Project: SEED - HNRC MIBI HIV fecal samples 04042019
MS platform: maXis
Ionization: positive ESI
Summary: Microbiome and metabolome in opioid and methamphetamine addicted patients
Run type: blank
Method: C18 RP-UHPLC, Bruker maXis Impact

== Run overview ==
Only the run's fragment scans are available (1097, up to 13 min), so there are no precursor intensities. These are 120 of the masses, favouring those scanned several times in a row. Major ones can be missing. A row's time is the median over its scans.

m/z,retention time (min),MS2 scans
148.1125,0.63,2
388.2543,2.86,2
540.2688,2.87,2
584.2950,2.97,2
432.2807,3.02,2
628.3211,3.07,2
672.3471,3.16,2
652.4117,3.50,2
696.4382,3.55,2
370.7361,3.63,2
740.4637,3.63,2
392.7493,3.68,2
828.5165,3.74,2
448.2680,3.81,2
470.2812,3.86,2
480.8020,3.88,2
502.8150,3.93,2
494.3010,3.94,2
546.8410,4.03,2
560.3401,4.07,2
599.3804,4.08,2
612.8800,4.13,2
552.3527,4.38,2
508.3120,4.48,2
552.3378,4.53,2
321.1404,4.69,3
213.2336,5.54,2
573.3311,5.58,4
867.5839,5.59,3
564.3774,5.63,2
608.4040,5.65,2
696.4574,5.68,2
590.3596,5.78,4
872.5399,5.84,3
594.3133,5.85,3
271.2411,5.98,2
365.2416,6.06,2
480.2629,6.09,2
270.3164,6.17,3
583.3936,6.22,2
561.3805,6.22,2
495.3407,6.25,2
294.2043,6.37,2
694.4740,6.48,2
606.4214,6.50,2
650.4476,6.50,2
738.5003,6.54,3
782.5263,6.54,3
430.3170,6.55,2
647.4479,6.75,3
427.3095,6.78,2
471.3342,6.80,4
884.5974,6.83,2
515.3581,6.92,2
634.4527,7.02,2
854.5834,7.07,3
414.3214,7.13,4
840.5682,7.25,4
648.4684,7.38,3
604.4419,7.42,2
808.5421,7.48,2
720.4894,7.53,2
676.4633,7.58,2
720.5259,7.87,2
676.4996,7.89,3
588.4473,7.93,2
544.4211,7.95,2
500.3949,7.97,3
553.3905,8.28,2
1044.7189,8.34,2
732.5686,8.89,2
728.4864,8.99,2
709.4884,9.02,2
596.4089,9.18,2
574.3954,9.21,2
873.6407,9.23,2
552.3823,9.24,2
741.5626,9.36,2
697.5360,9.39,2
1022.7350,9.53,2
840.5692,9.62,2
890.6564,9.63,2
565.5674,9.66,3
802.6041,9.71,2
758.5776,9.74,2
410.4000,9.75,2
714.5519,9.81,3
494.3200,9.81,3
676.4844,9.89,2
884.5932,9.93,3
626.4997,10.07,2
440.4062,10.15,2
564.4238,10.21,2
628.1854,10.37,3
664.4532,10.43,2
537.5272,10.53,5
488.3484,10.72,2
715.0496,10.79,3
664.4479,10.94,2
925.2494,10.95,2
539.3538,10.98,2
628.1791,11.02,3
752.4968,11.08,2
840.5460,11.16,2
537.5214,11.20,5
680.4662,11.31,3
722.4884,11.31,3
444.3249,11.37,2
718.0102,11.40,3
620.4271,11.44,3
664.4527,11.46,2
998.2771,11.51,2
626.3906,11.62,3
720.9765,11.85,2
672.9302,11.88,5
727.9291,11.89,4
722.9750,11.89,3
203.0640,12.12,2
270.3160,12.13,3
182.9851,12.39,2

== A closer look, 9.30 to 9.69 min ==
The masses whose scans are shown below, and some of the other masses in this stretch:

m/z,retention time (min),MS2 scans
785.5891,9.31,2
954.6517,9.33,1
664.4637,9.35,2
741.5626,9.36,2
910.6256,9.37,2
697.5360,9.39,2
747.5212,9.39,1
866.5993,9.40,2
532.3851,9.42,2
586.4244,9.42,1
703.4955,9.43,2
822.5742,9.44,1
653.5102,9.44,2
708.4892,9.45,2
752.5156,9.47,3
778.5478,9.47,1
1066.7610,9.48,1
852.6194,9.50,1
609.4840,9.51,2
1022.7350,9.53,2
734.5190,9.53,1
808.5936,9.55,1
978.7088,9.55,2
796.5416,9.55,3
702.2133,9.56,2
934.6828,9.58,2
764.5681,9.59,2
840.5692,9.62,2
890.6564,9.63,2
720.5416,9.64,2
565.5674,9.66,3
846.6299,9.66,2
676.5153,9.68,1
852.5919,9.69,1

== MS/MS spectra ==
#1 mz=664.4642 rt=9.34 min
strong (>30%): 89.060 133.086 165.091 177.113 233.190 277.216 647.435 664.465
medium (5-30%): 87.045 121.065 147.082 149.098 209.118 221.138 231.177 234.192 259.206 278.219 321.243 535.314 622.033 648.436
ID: C34H66NO11+; most likely C34H62O11 as [M+NH4]+. No structure assigned. Estimated probability 0.94.
Structure candidates for C34H62O11 [M+NH4]+, most likely first: Oxtoxynol-10, CC(C)(C)CC(C)(C)c1ccc(OCCOCCOCCOCCOCCOCCOCCOCCOCCOCCO)cc1 (47%) | CCCCCCCCc1ccc(OCCOCCOCCOCCOCCOCCOCCOCCOCCOCCO)cc1 (9%) | CCCCCC(C)(C)c1ccc(OCCOCCOCCOCCOCCOCCOCCOCCOCCOCCO)cc1 (3%) | something else (41%)
Peak assignments: 87.045 C4H7O2+ | 89.060 C4H9O2+ | 121.065 C8H9O+ | 209.118 C12H17O3+ | 233.190 C16H25O+ | 259.206 C18H27O+ | 277.216 C18H29O2+ | 321.243 C20H33O3+ | 535.314 C26H47O11+ | 647.435 C34H63O11+ (NH3 lost) | 664.465 precursor

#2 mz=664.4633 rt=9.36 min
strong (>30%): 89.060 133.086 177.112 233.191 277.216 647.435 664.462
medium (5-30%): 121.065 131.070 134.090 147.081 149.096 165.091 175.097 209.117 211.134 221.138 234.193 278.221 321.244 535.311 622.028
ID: C34H66NO11+; most likely C34H62O11 as [M+NH4]+. No structure assigned. Estimated probability 0.94.
Structure candidates for C34H62O11 [M+NH4]+, most likely first: Oxtoxynol-10, CC(C)(C)CC(C)(C)c1ccc(OCCOCCOCCOCCOCCOCCOCCOCCOCCOCCO)cc1 (47%) | CCCCCCCCc1ccc(OCCOCCOCCOCCOCCOCCOCCOCCOCCOCCO)cc1 (9%) | CCCCCC(C)(C)c1ccc(OCCOCCOCCOCCOCCOCCOCCOCCOCCOCCO)cc1 (3%) | something else (41%)
Peak assignments: 89.060 C4H9O2+ | 121.065 C8H9O+ | 149.096 C10H13O+ | 209.117 C12H17O3+ | 211.134 C12H19O3+ | 233.191 C16H25O+ | 277.216 C18H29O2+ | 321.244 C20H33O3+ | 535.311 C26H47O11+ | 647.435 C34H63O11+ (NH3 lost) | 664.462 precursor

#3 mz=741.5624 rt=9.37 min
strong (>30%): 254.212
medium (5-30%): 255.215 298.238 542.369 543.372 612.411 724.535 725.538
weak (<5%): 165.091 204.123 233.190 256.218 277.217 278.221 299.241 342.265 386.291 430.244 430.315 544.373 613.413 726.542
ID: C40H74N6NaO5+ fits the precursor's mass; [M+Na]+ of C40H74N6O5. Structure not assigned.
Peak assignments: 254.212 C15H28NO2+ | 277.217 C18H29O2+ | 298.238 C17H32NO3+ | 542.369 C28H49N5NaO4+ | 612.411 C32H55N5NaO5+ | 724.535 C40H71N5NaO5+ (NH3 lost)

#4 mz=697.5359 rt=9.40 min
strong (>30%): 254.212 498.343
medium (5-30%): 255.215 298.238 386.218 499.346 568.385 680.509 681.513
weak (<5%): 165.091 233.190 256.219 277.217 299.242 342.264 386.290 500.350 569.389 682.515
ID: Ion formula probably C42H74NaO6+. This scan alone may not settle the call. Much of the strong signal is not assigned to this ion.

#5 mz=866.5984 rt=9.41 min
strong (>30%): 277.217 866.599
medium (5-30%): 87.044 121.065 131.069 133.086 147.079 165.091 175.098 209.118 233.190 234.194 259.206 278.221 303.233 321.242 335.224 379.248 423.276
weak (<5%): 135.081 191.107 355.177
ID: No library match. Formula: undetermined. Small ions: 135.081 C9H11O+, 121.065 C8H9O+, 87.044 C4H7O2+.

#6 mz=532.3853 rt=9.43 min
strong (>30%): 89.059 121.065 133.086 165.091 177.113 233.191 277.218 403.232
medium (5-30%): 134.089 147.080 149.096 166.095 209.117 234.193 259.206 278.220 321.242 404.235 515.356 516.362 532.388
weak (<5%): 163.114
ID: [M+NH4]+ of C28H50O8, probably CC(C)(C)CC(C)(C)c1ccc(OCCOCCOCCOCCOCCOCCOCCO)cc1. Estimated probability 0.76. Likely class: Benzene and substituted derivatives.
Structure candidates for C28H50O8 [M+NH4]+, most likely first: CC(C)(C)CC(C)(C)c1ccc(OCCOCCOCCOCCOCCOCCOCCO)cc1 (76%) | something else (24%)
Peak assignments: 121.065 C8H9O+ | 149.096 C10H13O+ | 209.117 C12H17O3+ | 233.191 C16H25O+ (piece *CCOc1ccc(C(C)(C)CC(C)(C)C)cc1) | 259.206 C18H27O+ | 277.218 C18H29O2+ (piece *CCOCCOc1ccc(C(C)(C)CC(C)(C)C)cc1) | 403.232 C20H35O8+ (piece *c1ccc(OCCOCCOCCOCCOCCOCCOCCO)cc1) | 532.388 precursor

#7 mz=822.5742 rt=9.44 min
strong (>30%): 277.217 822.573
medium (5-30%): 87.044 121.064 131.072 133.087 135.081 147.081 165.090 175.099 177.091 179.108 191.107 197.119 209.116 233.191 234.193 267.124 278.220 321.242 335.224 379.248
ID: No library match. Formula: undetermined. Small ions: 135.081 C9H11O+, 87.044 C4H7O2+.

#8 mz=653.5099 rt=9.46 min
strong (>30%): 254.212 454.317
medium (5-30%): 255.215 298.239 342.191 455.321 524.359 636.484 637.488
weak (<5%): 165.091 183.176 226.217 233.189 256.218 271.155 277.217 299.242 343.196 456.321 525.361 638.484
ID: C37H69N2O7+; most likely C37H65NO7 as [M+NH4]+. No structure assigned. Estimated probability 0.89. Likely class: Carboxylic acids and derivatives.
Structure candidates for C37H65NO7 [M+NH4]+, most likely first: CCCCCCCCCCCC(=O)N(C)CC(=O)OCCOCCOCCOCCOc1ccc(C(C)(C)CC(C)(C)C)cc1 (in silico) (18%) | something else (82%)
Peak assignments: 254.212 C15H28NO2+ | 298.239 C17H32NO3+ | 342.191 C17H28NO6+ | 454.317 C25H44NO6+ | 524.359 C29H50NO7+ | 636.484 C37H66NO7+ (NH3 lost)

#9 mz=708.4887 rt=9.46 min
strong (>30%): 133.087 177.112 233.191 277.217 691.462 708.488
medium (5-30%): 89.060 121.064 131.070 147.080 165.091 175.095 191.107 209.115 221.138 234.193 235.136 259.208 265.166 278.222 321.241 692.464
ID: C36H70NO12+; most likely C36H66O12 as [M+NH4]+. No structure assigned. Estimated probability 0.87.
Structure candidates for C36H66O12 [M+NH4]+, most likely first: Octoxynol-11, CC(C)(C)CC(C)(C)c1ccc(OCCOCCOCCOCCOCCOCCOCCOCCOCCOCCOCCO)cc1 (44%) | CCCCCCCCc1ccc(OCCOCCOCCOCCOCCOCCOCCOCCOCCOCCOCCO)cc1 (20%) | something else (36%)
Peak assignments: 89.060 C4H9O2+ | 121.064 C8H9O+ | 191.107 C12H15O2+ | 233.191 C16H25O+ | 259.208 C18H27O+ | 265.166 C12H25O6+ | 277.217 C18H29O2+ | 321.241 C20H33O3+ | 691.462 C36H67O12+ (NH3 lost) | 708.488 precursor

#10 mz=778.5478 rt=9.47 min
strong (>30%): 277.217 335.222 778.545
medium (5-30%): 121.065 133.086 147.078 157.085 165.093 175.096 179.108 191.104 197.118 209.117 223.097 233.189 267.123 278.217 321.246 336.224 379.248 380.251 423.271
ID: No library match. Formula: undetermined.

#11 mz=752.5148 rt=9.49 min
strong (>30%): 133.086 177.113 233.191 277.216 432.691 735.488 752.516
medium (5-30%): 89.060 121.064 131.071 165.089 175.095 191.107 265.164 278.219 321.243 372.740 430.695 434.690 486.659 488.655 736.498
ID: Tentatively CC(C)(C)CC(C)(C)c1ccc(OCCOCCOCCOCCOCCOCCOCCOCCOCCOCCOCCOCCO)cc1 or a related isomer (C38H70O13, [M+NH4]+). Estimated probability 0.52.
Structure candidates for C38H70O13 [M+NH4]+, most likely first: CC(C)(C)CC(C)(C)c1ccc(OCCOCCOCCOCCOCCOCCOCCOCCOCCOCCOCCOCCO)cc1 (29%) | CCCCCCCCc1ccc(OCCOCCOCCOCCOCCOCCOCCOCCOCCOCCOCCOCCO)cc1 (12%) | something else (59%)
Peak assignments: 89.060 C4H9O2+ | 121.064 C8H9O+ | 191.107 C12H15O2+ | 233.191 C16H25O+ | 265.164 C12H25O6+ | 277.216 C18H29O2+ | 321.243 C20H33O3+ | 735.488 C38H71O13+ (NH3 lost) | 752.516 precursor

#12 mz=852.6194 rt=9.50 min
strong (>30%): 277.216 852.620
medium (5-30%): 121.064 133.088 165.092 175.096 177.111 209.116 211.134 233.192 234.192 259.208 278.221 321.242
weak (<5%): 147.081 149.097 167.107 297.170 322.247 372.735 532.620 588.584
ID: C48H86NO11+; most likely C48H82O11 as [M+NH4]+. No structure assigned. Estimated probability 0.77.
Structure candidates for C48H82O11 [M+NH4]+, most likely first: CCCCCCCCc1ccc(OCCOCCOCCOCCOCCOCCOCCOCCOCCOCCOc2ccc(CCCCCCCC)cc2)cc1 (20%) | something else (80%)
Peak assignments: 121.064 C8H9O+ | 149.097 C10H13O+ | 167.107 C10H15O2+ | 211.134 C12H19O3+ | 259.208 C18H27O+ | 277.216 C18H29O2+ | 297.170 C16H25O5+ | 321.242 C20H33O3+ | 852.620 precursor

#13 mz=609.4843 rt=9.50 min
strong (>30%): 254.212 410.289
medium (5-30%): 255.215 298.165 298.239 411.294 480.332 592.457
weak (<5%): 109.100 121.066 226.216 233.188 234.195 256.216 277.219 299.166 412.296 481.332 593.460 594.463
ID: Ion formula probably C35H65N2O6+. This ion alone may not settle the call. Estimated probability 0.59.
Peak assignments: 254.212 C15H28NO2+ | 298.165 C15H24NO5+ | 298.239 C17H32NO3+ | 410.289 C23H40NO5+ | 480.332 C27H46NO6+ | 592.457 C35H62NO6+ (NH3 lost)

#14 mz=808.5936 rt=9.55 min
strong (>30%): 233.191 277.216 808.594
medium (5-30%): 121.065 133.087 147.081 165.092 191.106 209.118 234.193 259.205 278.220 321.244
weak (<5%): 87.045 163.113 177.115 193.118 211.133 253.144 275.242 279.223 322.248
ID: C46H82NO10+; most likely C46H78O10 as [M+NH4]+. No structure assigned. Estimated probability 0.94.
Structure candidates for C46H78O10 [M+NH4]+, most likely first: CCCCCCCCc1ccc(OCCOCCOCCOCCOCCOCCOCCOCCOCCOc2ccc(CCCCCCCC)cc2)cc1 (26%) | something else (74%)
Peak assignments: 121.065 C8H9O+ | 163.113 C11H15O+ | 191.106 C12H15O2+ | 209.118 C12H17O3+ | 211.133 C12H19O3+ | 233.191 C16H25O+ | 253.144 C14H21O4+ | 259.205 C18H27O+ | 277.216 C18H29O2+ | 321.244 C20H33O3+ | 808.594 precursor

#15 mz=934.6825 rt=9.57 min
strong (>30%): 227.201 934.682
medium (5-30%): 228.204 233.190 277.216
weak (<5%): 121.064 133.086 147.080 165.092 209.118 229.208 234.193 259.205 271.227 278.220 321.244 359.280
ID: Tentatively CCCCCCCCCCCC(=O)OCCOCCOCCOCCOCCOCCOCCOCCOCCOCCOCCOCCOc1ccc(CCCCCCCC)cc1 or a related isomer (C50H92O14, [M+NH4]+). Estimated probability 0.53. Likely class: Benzene and substituted derivatives.
Peak assignments: 227.201 C14H27O2+ | 233.190 C16H25O+ | 277.216 C18H29O2+ | 934.682 precursor

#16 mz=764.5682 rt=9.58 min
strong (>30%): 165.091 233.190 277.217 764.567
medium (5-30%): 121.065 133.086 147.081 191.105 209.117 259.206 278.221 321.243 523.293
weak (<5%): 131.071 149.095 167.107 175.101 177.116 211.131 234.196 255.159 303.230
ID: C44H78NO9+; most likely C44H74O9 as [M+NH4]+. No structure assigned. Estimated probability 0.96.
Structure candidates for C44H74O9 [M+NH4]+, most likely first: CCCCCCCCc1ccc(OCCOCCOCCOCCOCCOCCOCCOCCOc2ccc(CCCCCCCC)cc2)cc1 (9%) | CC(C)(C)CC(C)(C)c1ccc(OCCOCCOCCOCCOCCOCCOCCOCCOc2ccc(C(C)(C)CC(C)(C)C)cc2)cc1 (in silico) (7%) | something else (84%)
Peak assignments: 121.065 C8H9O+ | 209.117 C12H17O3+ | 233.190 C16H25O+ | 255.159 C14H23O4+ | 259.206 C18H27O+ | 277.217 C18H29O2+ | 321.243 C20H33O3+ | 523.293 C28H43O9+ | 764.567 precursor

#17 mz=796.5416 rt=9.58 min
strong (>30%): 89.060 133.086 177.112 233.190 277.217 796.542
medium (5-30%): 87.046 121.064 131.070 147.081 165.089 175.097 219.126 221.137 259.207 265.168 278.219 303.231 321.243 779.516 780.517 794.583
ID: Tentatively Triton X-100.13, CC(C)(C)CC(C)(C)c1ccc(OCCOCCOCCOCCOCCOCCOCCOCCOCCOCCOCCOCCOCCO)cc1 or a related isomer (C40H74O14, [M+NH4]+). Estimated probability 0.52.
Structure candidates for C40H74O14 [M+NH4]+, most likely first: Triton X-100.13, CC(C)(C)CC(C)(C)c1ccc(OCCOCCOCCOCCOCCOCCOCCOCCOCCOCCOCCOCCOCCO)cc1 (33%) | CCCCCCCCc1ccc(OCCOCCOCCOCCOCCOCCOCCOCCOCCOCCOCCOCCOCCO)cc1 (11%) | something else (56%)
Peak assignments: 89.060 C4H9O2+ | 121.064 C8H9O+ | 219.126 C13H17NO2+• | 233.190 C16H25O+ | 259.207 C18H27O+ | 265.168 C15H23NO3+• | 277.217 C18H29O2+ | 303.231 C20H31O2+ | 321.243 C20H33O3+ | 779.516 C40H75O14+ (NH3 lost) | 796.542 precursor

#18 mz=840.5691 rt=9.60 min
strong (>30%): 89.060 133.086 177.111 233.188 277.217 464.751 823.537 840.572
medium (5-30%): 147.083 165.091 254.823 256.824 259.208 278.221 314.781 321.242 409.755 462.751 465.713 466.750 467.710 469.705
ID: Ion formula probably C42H82NO15+.

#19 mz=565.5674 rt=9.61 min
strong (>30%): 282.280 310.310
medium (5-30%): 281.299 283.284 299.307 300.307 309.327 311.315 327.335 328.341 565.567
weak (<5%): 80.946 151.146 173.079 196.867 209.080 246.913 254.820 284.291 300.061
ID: Ion formula probably C36H73N2O2+. This spectrum alone may not be enough to confirm it. Estimated probability 0.82.
Structure candidates for C36H72N2O2 [M+H]+, most likely first: N-[2-(hexadecanoylamino)ethyl]octadecanamide, CCCCCCCCCCCCCCCCCC(=O)NCCNC(=O)CCCCCCCCCCCCCCC (11%) | CCCCCCCCCCCCCCCC(=O)NCCN(CC)C(=O)CCCCCCCCCCCCCCC (in silico) (5%) | something else (84%)
Peak assignments: 282.280 C18H36NO+ | 299.307 C18H39N2O+ | 309.327 C20H41N2+ | 310.310 C20H40NO+ | 565.567 precursor

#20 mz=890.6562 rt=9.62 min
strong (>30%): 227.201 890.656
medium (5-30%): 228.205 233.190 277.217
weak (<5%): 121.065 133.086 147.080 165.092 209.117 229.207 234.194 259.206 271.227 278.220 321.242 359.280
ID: Tentatively CCCCCCCCCCCC(=O)OCCOCCOCCOCCOCCOCCOCCOCCOCCOCCOCCOc1ccc(CCCCCCCC)cc1 or a related isomer (C48H88O13, [M+NH4]+). Estimated probability 0.67.
Peak assignments: 227.201 C14H27O2+ | 233.190 C16H25O+ | 277.217 C18H29O2+ | 890.656 precursor

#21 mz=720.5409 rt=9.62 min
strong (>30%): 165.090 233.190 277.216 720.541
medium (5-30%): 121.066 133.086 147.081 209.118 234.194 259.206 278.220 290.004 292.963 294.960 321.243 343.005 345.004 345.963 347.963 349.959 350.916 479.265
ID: C42H74NO8+; most likely C42H70O8 as [M+NH4]+. No structure assigned. Estimated probability 0.84.
Structure candidates for C42H70O8 [M+NH4]+, most likely first: CC(C)(C)CC(C)(C)c1ccc(OCCOCCOCCOCCOCCOCCOCCOc2ccc(C(C)(C)CC(C)(C)C)cc2)cc1 (in silico) (8%) | CCCCCCCCc1ccc(OCCOCCOCCOCCOCCOCCOCCOc2ccc(CCCCCCCC)cc2)cc1 (7%) | something else (85%)
Peak assignments: 121.066 C8H9O+ | 209.118 C12H17O3+ | 233.190 C16H25O+ | 259.206 C18H27O+ | 277.216 C18H29O2+ | 321.243 C20H33O3+ | 479.265 C26H39O8+ | 720.541 precursor

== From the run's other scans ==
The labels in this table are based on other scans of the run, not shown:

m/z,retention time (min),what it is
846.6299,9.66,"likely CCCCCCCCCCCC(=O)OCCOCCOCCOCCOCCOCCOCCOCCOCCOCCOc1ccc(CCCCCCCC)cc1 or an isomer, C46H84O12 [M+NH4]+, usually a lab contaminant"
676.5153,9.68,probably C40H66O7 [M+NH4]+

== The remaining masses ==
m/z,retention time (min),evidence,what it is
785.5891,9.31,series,"likely an ethoxylated polymer, in a series with steps of C2H4O"
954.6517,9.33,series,"likely an ethoxylated polymer, in a series with steps of C2H4O"
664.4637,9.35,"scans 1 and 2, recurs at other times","probably C34H62O11 [M+NH4]+ (perhaps background, or a peak's tail)"
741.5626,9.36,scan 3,probably C40H74N6O5 [M+Na]+
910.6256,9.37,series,"likely an ethoxylated polymer, in a series with steps of C2H4O"
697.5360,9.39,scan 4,"tentatively C42H74NaO6+ (the spectrum may be mixed), in a PEG-type series, so probably a contaminant"
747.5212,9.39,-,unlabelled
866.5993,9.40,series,"likely an ethoxylated polymer, in a series with steps of C2H4O"
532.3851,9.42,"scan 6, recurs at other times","likely CC(C)(C)CC(C)(C)c1ccc(OCCOCCOCCOCCOCCOCCOCCO)cc1, C28H50O8 [M+NH4]+, usually a lab contaminant (perhaps background, or a peak's tail)"
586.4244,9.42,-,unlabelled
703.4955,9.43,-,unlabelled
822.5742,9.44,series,"likely an ethoxylated polymer, in a series with steps of C2H4O"
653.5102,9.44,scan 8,probably C37H65NO7 [M+NH4]+
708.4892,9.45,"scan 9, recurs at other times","probably C36H66O12 [M+NH4]+ (perhaps background, or a peak's tail)"
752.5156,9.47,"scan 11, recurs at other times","tentatively CC(C)(C)CC(C)(C)c1ccc(OCCOCCOCCOCCOCCOCCOCCOCCOCCOCCOCCOCCO)cc1 or an isomer, C38H70O13 [M+NH4]+, usually a lab contaminant (perhaps background, or a peak's tail)"
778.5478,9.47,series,"likely an ethoxylated polymer, in a series with steps of C2H4O"
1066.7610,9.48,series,"likely an ethoxylated polymer, in a series with steps of C2H4O"
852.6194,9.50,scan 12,probably C48H82O11 [M+NH4]+
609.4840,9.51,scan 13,tentatively C35H65N2O6+
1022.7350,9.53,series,"likely an ethoxylated polymer, in a series with steps of C2H4O"
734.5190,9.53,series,"likely an ethoxylated polymer, in a series with steps of C2H4O"
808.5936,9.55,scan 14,probably C46H78O10 [M+NH4]+
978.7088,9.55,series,"likely an ethoxylated polymer, in a series with steps of C2H4O"
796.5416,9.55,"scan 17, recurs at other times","tentatively Triton X-100.13 or an isomer, C40H74O14 [M+NH4]+, usually a lab contaminant (perhaps background, or a peak's tail)"
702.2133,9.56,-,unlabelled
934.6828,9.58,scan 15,"tentatively CCCCCCCCCCCC(=O)OCCOCCOCCOCCOCCOCCOCCOCCOCCOCCOCCOCCOc1ccc(CCCCCCCC)cc1 or an isomer, C50H92O14 [M+NH4]+, usually a lab contaminant"
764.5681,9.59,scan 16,probably C44H74O9 [M+NH4]+
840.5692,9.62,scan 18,tentatively C42H82NO15+
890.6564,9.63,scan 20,"tentatively CCCCCCCCCCCC(=O)OCCOCCOCCOCCOCCOCCOCCOCCOCCOCCOCCOc1ccc(CCCCCCCC)cc1 or an isomer, C48H88O13 [M+NH4]+, usually a lab contaminant"
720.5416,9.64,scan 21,probably C42H70O8 [M+NH4]+
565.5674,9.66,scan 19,tentatively C36H73N2O2+
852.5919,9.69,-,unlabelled